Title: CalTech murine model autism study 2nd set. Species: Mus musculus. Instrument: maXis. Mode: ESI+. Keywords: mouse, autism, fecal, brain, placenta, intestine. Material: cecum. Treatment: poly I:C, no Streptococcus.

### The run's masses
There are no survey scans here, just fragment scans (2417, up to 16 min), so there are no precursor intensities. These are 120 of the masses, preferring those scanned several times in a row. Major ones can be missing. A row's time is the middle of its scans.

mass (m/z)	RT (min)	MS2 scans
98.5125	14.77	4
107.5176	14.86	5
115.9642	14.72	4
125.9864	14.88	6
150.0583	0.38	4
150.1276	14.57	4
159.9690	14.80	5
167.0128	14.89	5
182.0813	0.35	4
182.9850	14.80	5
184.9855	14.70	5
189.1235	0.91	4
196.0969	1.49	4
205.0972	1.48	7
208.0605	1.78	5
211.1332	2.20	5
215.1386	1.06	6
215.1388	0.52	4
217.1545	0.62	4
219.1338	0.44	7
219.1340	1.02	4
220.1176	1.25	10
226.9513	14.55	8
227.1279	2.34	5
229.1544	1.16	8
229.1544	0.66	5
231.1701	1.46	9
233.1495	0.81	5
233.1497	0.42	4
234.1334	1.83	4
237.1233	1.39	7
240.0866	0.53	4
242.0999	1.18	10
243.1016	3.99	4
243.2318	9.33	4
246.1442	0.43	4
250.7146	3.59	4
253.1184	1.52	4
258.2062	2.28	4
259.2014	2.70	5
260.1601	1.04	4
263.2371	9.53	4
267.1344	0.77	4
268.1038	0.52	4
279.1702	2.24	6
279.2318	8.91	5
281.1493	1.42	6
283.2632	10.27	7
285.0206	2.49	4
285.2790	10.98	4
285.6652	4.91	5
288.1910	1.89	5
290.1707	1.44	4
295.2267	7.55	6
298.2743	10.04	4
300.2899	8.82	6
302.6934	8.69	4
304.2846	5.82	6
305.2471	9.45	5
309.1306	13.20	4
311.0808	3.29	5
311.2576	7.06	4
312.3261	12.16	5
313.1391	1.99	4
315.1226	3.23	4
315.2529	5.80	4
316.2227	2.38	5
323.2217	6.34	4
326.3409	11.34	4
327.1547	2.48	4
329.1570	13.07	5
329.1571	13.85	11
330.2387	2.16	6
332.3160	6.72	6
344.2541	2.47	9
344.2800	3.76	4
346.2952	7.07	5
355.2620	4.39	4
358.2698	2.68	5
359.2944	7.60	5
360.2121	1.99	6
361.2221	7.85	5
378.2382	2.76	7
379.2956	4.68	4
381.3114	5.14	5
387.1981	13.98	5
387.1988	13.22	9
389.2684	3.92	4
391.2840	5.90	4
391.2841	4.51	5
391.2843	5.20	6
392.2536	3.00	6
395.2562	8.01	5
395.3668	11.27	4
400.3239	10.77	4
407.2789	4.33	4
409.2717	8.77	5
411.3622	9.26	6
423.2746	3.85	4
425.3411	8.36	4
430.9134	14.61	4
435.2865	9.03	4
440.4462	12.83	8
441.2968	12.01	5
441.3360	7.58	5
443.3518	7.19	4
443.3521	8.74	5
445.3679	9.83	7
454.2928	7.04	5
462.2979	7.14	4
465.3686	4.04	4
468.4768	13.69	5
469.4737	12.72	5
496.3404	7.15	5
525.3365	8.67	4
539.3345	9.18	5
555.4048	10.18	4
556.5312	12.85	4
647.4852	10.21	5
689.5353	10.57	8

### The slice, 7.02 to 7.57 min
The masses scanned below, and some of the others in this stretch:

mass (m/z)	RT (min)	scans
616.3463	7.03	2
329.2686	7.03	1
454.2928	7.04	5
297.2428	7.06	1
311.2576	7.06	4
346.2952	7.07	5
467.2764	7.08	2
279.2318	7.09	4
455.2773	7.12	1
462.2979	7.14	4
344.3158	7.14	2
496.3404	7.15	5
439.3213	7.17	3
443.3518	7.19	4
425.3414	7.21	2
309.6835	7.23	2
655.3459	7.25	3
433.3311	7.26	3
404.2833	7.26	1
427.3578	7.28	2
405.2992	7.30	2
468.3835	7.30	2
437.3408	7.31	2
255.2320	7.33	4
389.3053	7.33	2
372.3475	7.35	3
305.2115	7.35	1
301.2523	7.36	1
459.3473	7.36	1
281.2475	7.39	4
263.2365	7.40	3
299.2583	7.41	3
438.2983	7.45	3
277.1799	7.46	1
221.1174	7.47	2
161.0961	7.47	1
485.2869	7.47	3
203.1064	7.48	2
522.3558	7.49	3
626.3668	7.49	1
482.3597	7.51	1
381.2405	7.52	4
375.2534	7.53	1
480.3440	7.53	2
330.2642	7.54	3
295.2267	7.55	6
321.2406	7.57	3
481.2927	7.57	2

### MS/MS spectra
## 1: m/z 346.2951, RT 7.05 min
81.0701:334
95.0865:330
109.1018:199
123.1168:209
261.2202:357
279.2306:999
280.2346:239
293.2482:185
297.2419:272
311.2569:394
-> Ion C19H40NO4+, likely [M+NH4]+ of C19H36O4; structure open.

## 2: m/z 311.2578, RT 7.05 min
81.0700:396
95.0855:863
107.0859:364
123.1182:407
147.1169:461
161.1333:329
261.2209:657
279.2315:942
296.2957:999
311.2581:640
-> Elutes with scan 1, and together they fit one molecule, C19H36O4, as [M+NH4]+ there and [M+H-H2O]+ here. That would make the ion C19H35O3+.

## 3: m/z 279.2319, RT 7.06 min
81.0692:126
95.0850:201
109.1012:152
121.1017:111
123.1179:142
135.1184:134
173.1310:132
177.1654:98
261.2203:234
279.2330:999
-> The ion is C18H31O2+.

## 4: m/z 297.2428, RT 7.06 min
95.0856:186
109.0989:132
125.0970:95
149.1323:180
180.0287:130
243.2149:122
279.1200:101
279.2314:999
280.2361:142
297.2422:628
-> The ion is C18H33O3+.
Fragment ions: 95.0856 = C7H11+; 125.0970 = C8H13O+; 149.1323 = C11H17+; 279.2314 = C18H31O2+ loss of H2O; 297.2422 = precursor

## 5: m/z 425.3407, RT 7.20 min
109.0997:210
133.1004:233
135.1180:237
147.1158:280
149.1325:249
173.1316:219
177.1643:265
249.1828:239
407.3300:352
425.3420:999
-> The ion is C29H45O2+.

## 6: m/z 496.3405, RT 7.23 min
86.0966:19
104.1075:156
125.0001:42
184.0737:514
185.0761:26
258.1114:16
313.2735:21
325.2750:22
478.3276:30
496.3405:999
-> lysophosphatidylcholine; LPC 16:0; C24H50NO7P; [M+H]+.
Fragment ions: 104.1075 = C5H14NO+; 125.0001 = C2H6O4P+; 184.0737 = C5H15NO4P+; 313.2735 = C19H37O3+; 478.3276 = C24H49NO6P+ loss of H2O; 496.3405 = precursor

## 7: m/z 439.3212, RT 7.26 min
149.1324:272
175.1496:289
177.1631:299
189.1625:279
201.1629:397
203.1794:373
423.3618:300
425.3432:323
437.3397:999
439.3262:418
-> Best ion formula, uncertain: C29H43O3+. A better scan would help confirm this.
Fragment ions: 149.1324 = C11H17+; 177.1631 = C13H21+; 201.1629 = C15H21+; 203.1794 = C15H23+

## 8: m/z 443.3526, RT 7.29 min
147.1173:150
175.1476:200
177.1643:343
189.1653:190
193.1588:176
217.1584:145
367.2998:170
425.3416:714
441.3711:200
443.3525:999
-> The ion is C29H47O3+.
Fragment ions: 147.1173 = C11H15+; 175.1476 = C13H19+; 177.1643 = C13H21+; 193.1588 = C13H21O+; 217.1584 = C15H21O+; 367.2998 = C26H39O+ loss of C3H8O2; 425.3416 = C29H45O2+ loss of H2O; 443.3525 = precursor

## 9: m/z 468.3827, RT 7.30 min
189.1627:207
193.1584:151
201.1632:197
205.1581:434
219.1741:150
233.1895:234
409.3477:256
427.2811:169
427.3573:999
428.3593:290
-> Best ion formula, uncertain: C31H50NO2+. Another ion of the same compound would help confirm this.
Fragment ions: 193.1584 = C13H21O+; 201.1632 = C15H21+; 205.1581 = C14H21O+; 219.1741 = C15H23O+; 233.1895 = C16H25O+; 409.3477 = C29H45O+ loss of C2H5NO; 427.3573 = C29H47O2+ loss of C2H3N

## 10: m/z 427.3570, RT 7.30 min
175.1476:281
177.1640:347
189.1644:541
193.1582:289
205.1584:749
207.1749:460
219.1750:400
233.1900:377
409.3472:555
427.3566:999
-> The ion is C29H47O2+. Likely class: Prenol lipids.
Fragment ions: 175.1476 = C13H19+; 177.1640 = C13H21+; 189.1644 = C14H21+; 193.1582 = C13H21O+; 205.1584 = C14H21O+; 207.1749 = C14H23O+; 219.1750 = C15H23O+; 233.1900 = C16H25O+; 409.3472 = C29H45O+ loss of H2O; 427.3566 = precursor

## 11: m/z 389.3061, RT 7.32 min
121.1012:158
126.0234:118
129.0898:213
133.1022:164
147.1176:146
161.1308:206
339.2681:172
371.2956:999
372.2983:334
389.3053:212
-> The ion is C25H41O3+.
Fragment ions: 121.1012 = C9H13+; 147.1176 = C11H15+; 339.2681 = C24H35O+; 371.2956 = C25H39O2+ loss of H2O; 389.3053 = precursor

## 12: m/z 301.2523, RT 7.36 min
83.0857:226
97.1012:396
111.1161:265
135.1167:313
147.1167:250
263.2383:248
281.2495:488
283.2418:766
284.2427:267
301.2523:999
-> Ion C21H33O+, likely [M+H]+ of C21H32O; structure open.
Fragment ions: 83.0857 = C6H11+; 97.1012 = C7H13+; 111.1161 = C8H15+; 135.1167 = C10H15+; 147.1167 = C11H15+; 283.2418 = C21H31+ loss of H2O; 301.2523 = precursor

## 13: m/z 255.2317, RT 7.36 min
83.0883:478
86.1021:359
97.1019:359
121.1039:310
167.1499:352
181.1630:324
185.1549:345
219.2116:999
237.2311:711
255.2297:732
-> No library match. No confident formula. Losses from the precursor: 2 H2O to 219.2116.

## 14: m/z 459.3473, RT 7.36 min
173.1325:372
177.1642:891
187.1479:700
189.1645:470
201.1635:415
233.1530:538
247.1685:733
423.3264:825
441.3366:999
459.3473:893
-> Ion C29H47O4+, likely [M+H]+ of C29H46O4; structure open. Likely class: Prenol lipids.
Fragment ions: 173.1325 = C13H17+; 177.1642 = C13H21+; 187.1479 = C14H19+; 189.1645 = C14H21+; 201.1635 = C15H21+; 233.1530 = C15H21O2+; 247.1685 = C16H23O2+; 423.3264 = C29H43O2+ loss of 2 H2O; 441.3366 = C29H45O3+ loss of H2O; 459.3473 = precursor

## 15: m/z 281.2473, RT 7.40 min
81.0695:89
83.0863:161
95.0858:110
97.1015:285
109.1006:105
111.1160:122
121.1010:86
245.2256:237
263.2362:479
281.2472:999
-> Ion C18H33O2+, likely [M+H]+ of C18H32O2; structure open. Likely class: Fatty Acyls.
Fragment ions: 81.0695 = C6H9+; 83.0863 = C6H11+; 95.0858 = C7H11+; 97.1015 = C7H13+; 109.1006 = C8H13+; 111.1160 = C8H15+; 121.1010 = C9H13+; 245.2256 = C18H29+ loss of 2 H2O; 263.2362 = C18H31O+ loss of H2O; 281.2472 = precursor

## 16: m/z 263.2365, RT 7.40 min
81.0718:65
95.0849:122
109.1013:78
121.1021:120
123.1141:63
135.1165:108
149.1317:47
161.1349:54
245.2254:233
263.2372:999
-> Elutes with scan 15, and the two masses fit one molecule, C18H32O2, as [M+H]+ there and [M+H-H2O]+ here. That would make the ion C18H31O+.
Fragment ions: 95.0849 = C7H11+; 109.1013 = C8H13+; 121.1021 = C9H13+; 135.1165 = C10H15+; 149.1317 = C11H17+; 245.2254 = C18H29+ loss of H2O; 263.2372 = precursor

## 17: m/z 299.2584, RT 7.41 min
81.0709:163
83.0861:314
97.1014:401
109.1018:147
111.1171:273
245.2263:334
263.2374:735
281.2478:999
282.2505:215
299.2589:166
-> The ion is C18H35O3+.
Fragment ions: 83.0861 = C6H11+; 97.1014 = C7H13+; 109.1018 = C8H13+; 111.1171 = C8H15+; 245.2263 = C18H29+ loss of 3 H2O; 263.2374 = C18H31O+ loss of 2 H2O; 281.2478 = C18H33O2+ loss of H2O; 299.2589 = precursor

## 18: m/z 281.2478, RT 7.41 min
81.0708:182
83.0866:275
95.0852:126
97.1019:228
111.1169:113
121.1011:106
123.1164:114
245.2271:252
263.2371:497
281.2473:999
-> Ion C18H33O2+, likely [M+H]+ of C18H32O2; structure open. Likely class: Fatty Acyls.
Fragment ions: 81.0708 = C6H9+; 95.0852 = C7H11+; 97.1019 = C7H13+; 111.1169 = C8H15+; 121.1011 = C9H13+; 123.1164 = C9H15+; 245.2271 = C18H29+ loss of 2 H2O; 263.2371 = C18H31O+ loss of H2O; 281.2473 = precursor

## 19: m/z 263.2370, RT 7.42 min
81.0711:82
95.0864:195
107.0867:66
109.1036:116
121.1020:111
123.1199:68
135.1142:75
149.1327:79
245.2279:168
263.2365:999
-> Comes out with scan 15, and the two masses fit one molecule, C18H32O2, as [M+H]+ there and [M+H-H2O]+ here. So this ion is probably C18H31O+.

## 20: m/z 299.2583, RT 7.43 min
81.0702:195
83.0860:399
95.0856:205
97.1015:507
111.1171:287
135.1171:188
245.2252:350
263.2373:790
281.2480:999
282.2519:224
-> The ion is C18H35O3+.
Fragment ions: 81.0702 = C6H9+; 83.0860 = C6H11+; 95.0856 = C7H11+; 97.1015 = C7H13+; 111.1171 = C8H15+; 135.1171 = C10H15+; 263.2373 = C18H31O+ loss of 2 H2O; 281.2480 = C18H33O2+ loss of H2O

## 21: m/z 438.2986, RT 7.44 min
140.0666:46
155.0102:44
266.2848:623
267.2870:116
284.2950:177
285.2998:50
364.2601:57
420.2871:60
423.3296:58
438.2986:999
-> Level 3: C21H44NO6P | [M+H]+ | LPE O-16:1 or isomer.
Fragment ions: 155.0102 = C3H8O5P+; 266.2848 = C18H36N+; 284.2950 = C18H38NO+; 364.2601 = C18H39NO4P+ loss of C3H6O2; 420.2871 = C21H43NO5P+ loss of H2O; 438.2986 = precursor

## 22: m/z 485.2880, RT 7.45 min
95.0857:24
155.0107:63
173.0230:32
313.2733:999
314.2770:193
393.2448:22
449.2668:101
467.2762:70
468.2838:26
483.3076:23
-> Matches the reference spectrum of LPG 16:0: C22H45O9P, ion [M+H]+. Branching and the place of the chain on the backbone are not determined.
Fragment ions: 155.0107 = C3H8O5P+; 313.2733 = C19H37O3+; 449.2668 = C22H42O7P+ loss of 2 H2O

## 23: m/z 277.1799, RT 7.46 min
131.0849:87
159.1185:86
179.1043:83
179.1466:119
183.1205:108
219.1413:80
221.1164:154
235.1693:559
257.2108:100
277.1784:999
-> The ion is C17H25O3+.

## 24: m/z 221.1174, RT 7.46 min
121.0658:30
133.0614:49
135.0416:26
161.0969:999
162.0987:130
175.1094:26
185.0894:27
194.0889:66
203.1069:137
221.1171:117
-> The ion is C13H17O3+. A better scan would help confirm this.
Fragment ions: 161.0969 = C11H13O+ loss of C2H4O2; 203.1069 = C13H15O2+ loss of H2O; 221.1171 = precursor

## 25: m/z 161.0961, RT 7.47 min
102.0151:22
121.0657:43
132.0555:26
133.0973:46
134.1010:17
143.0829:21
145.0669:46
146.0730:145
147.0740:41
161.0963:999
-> The ion is C11H13O+.

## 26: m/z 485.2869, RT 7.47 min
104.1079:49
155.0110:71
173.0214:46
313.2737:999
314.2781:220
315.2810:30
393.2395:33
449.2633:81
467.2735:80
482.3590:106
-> C22H45O9P, seen as [M+H]+: LPG 16:0. The spectrum gives chain length, not branching or attachment site.
Fragment ions: 155.0110 = C3H8O5P+; 173.0214 = C3H10O6P+; 313.2737 = C19H37O3+

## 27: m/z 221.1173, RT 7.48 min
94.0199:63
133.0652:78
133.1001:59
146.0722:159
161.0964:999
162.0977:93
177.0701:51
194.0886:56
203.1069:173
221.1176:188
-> The ion is C13H17O3+.
Fragment ions: 133.0652 = C9H9O+ loss of C4H8O2; 146.0722 = C10H10O+•; 161.0964 = C11H13O+ loss of C2H4O2; 203.1069 = C13H15O2+ loss of H2O; 221.1176 = precursor

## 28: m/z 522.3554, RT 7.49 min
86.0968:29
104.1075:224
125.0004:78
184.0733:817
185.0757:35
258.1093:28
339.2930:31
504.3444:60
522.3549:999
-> LPC 18:1, C26H52NO7P, [M+H]+; lysophosphatidylcholine by its class-specific fragments.
Fragment ions: 104.1075 = C5H14NO+; 125.0004 = C2H6O4P+; 184.0733 = C5H15NO4P+; 504.3444 = C26H51NO6P+ loss of H2O; 522.3549 = precursor

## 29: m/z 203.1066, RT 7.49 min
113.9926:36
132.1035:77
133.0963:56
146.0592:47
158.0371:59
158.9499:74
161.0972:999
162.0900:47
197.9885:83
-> The ion is C13H15O2+. A better scan would help confirm this.

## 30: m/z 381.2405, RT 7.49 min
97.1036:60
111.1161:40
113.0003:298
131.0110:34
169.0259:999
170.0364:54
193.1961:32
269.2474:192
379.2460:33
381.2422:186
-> Best ion formula, uncertain: C18H38O6P+. A better scan would help confirm this.
Fragment ions: 113.0003 = CH6O4P+; 169.0259 = C4H10O5P+; 269.2474 = C17H33O2+; 381.2422 = precursor

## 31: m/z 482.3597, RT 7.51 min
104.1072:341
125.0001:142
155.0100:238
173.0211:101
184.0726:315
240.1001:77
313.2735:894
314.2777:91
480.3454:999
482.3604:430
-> The ion is C24H53NO6P+.
Fragment ions: 104.1072 = C5H14NO+; 125.0001 = C2H6O4P+; 155.0100 = C3H8O5P+; 173.0211 = C3H10O6P+; 184.0726 = C5H15NO4P+; 240.1001 = C8H19NO5P+; 313.2735 = C19H37O3+; 482.3604 = precursor

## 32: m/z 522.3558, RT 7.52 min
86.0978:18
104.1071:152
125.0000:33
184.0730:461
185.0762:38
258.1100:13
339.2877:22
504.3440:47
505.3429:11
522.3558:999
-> Fragments are those of a lysophosphatidylcholine. Mass fits LPC 18:1, C26H52NO7P, as [M+H]+. The chain is known only by its carbons and double bonds.
Fragment ions: 104.1071 = C5H14NO+; 125.0000 = C2H6O4P+; 184.0730 = C5H15NO4P+; 504.3440 = C26H51NO6P+ loss of H2O; 522.3558 = precursor

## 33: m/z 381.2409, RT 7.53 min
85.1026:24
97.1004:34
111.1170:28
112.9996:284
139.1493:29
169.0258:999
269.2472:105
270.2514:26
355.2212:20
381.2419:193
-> Best ion formula, uncertain: C18H38O6P+. A better scan would help confirm this.
Fragment ions: 112.9996 = CH6O4P+; 169.0258 = C4H10O5P+; 269.2472 = C17H33O2+; 381.2419 = precursor

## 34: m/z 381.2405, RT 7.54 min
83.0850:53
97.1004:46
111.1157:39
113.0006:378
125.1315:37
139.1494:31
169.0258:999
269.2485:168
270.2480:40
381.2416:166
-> Best ion formula, uncertain: C18H38O6P+. A better scan would help confirm this.
Fragment ions: 83.0850 = C6H11+; 97.1004 = C7H13+; 113.0006 = CH6O4P+; 169.0258 = C4H10O5P+; 381.2416 = precursor

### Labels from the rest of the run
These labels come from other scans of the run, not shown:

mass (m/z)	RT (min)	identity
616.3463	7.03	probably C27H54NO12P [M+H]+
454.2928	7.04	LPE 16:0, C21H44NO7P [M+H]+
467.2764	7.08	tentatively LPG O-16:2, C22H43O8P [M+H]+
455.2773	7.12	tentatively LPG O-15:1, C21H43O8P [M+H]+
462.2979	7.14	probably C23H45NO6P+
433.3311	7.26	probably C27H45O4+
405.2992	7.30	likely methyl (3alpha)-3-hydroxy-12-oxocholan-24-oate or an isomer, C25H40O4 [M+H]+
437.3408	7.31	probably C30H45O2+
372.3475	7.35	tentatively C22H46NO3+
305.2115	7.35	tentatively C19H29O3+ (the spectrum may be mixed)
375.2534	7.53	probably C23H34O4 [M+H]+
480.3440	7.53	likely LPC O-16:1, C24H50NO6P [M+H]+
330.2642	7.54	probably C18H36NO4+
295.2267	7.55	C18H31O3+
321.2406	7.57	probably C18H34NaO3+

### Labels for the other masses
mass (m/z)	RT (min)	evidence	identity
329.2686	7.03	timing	probably [M+H]+ of the molecule that gives 346.2952 (C19H36O4)
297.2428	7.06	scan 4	C18H33O3+
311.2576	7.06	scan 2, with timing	probably [M+H-H2O]+ of the molecule that gives 346.2952 (C19H36O4)
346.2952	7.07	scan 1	probably C19H36O4 [M+NH4]+
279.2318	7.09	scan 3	probably C18H31O2+
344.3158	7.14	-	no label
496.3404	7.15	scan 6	LPC 16:0, C24H50NO7P [M+H]+
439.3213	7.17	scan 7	tentatively C29H43O3+
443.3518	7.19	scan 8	C29H47O3+
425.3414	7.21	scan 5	probably C29H45O2+
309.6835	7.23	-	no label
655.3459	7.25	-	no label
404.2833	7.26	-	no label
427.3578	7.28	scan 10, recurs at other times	C29H47O2+ (perhaps background, or a peak's tail)
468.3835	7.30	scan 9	tentatively C31H50NO2+
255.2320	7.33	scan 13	no label
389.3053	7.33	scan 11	C25H41O3+
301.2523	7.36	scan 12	probably C21H32O [M+H]+
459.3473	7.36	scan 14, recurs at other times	probably C29H46O4 [M+H]+ (perhaps background, or a peak's tail)
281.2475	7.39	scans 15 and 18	probably C18H32O2 [M+H]+
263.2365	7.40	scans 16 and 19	C18H31O+
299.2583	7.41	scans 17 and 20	C18H35O3+
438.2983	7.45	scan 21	tentatively LPE O-16:1 or an isomer, C21H44NO6P [M+H]+
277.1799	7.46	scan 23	probably C17H25O3+
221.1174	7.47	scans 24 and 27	probably C13H17O3+
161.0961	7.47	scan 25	probably C11H13O+
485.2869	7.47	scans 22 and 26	putatively LPG 16:0, C22H45O9P [M+H]+
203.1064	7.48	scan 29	probably C13H15O2+
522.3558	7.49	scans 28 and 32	LPC 18:1, C26H52NO7P [M+H]+
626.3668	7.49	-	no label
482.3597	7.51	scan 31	C24H53NO6P+
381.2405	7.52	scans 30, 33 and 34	tentatively C18H38O6P+
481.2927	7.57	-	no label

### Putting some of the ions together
- At 7.07 min, 3 masses probably come from one molecule, C19H36O4: 346.2952 [M+NH4]+, 329.2686 [M+H]+ and 311.2576 [M+H-H2O]+.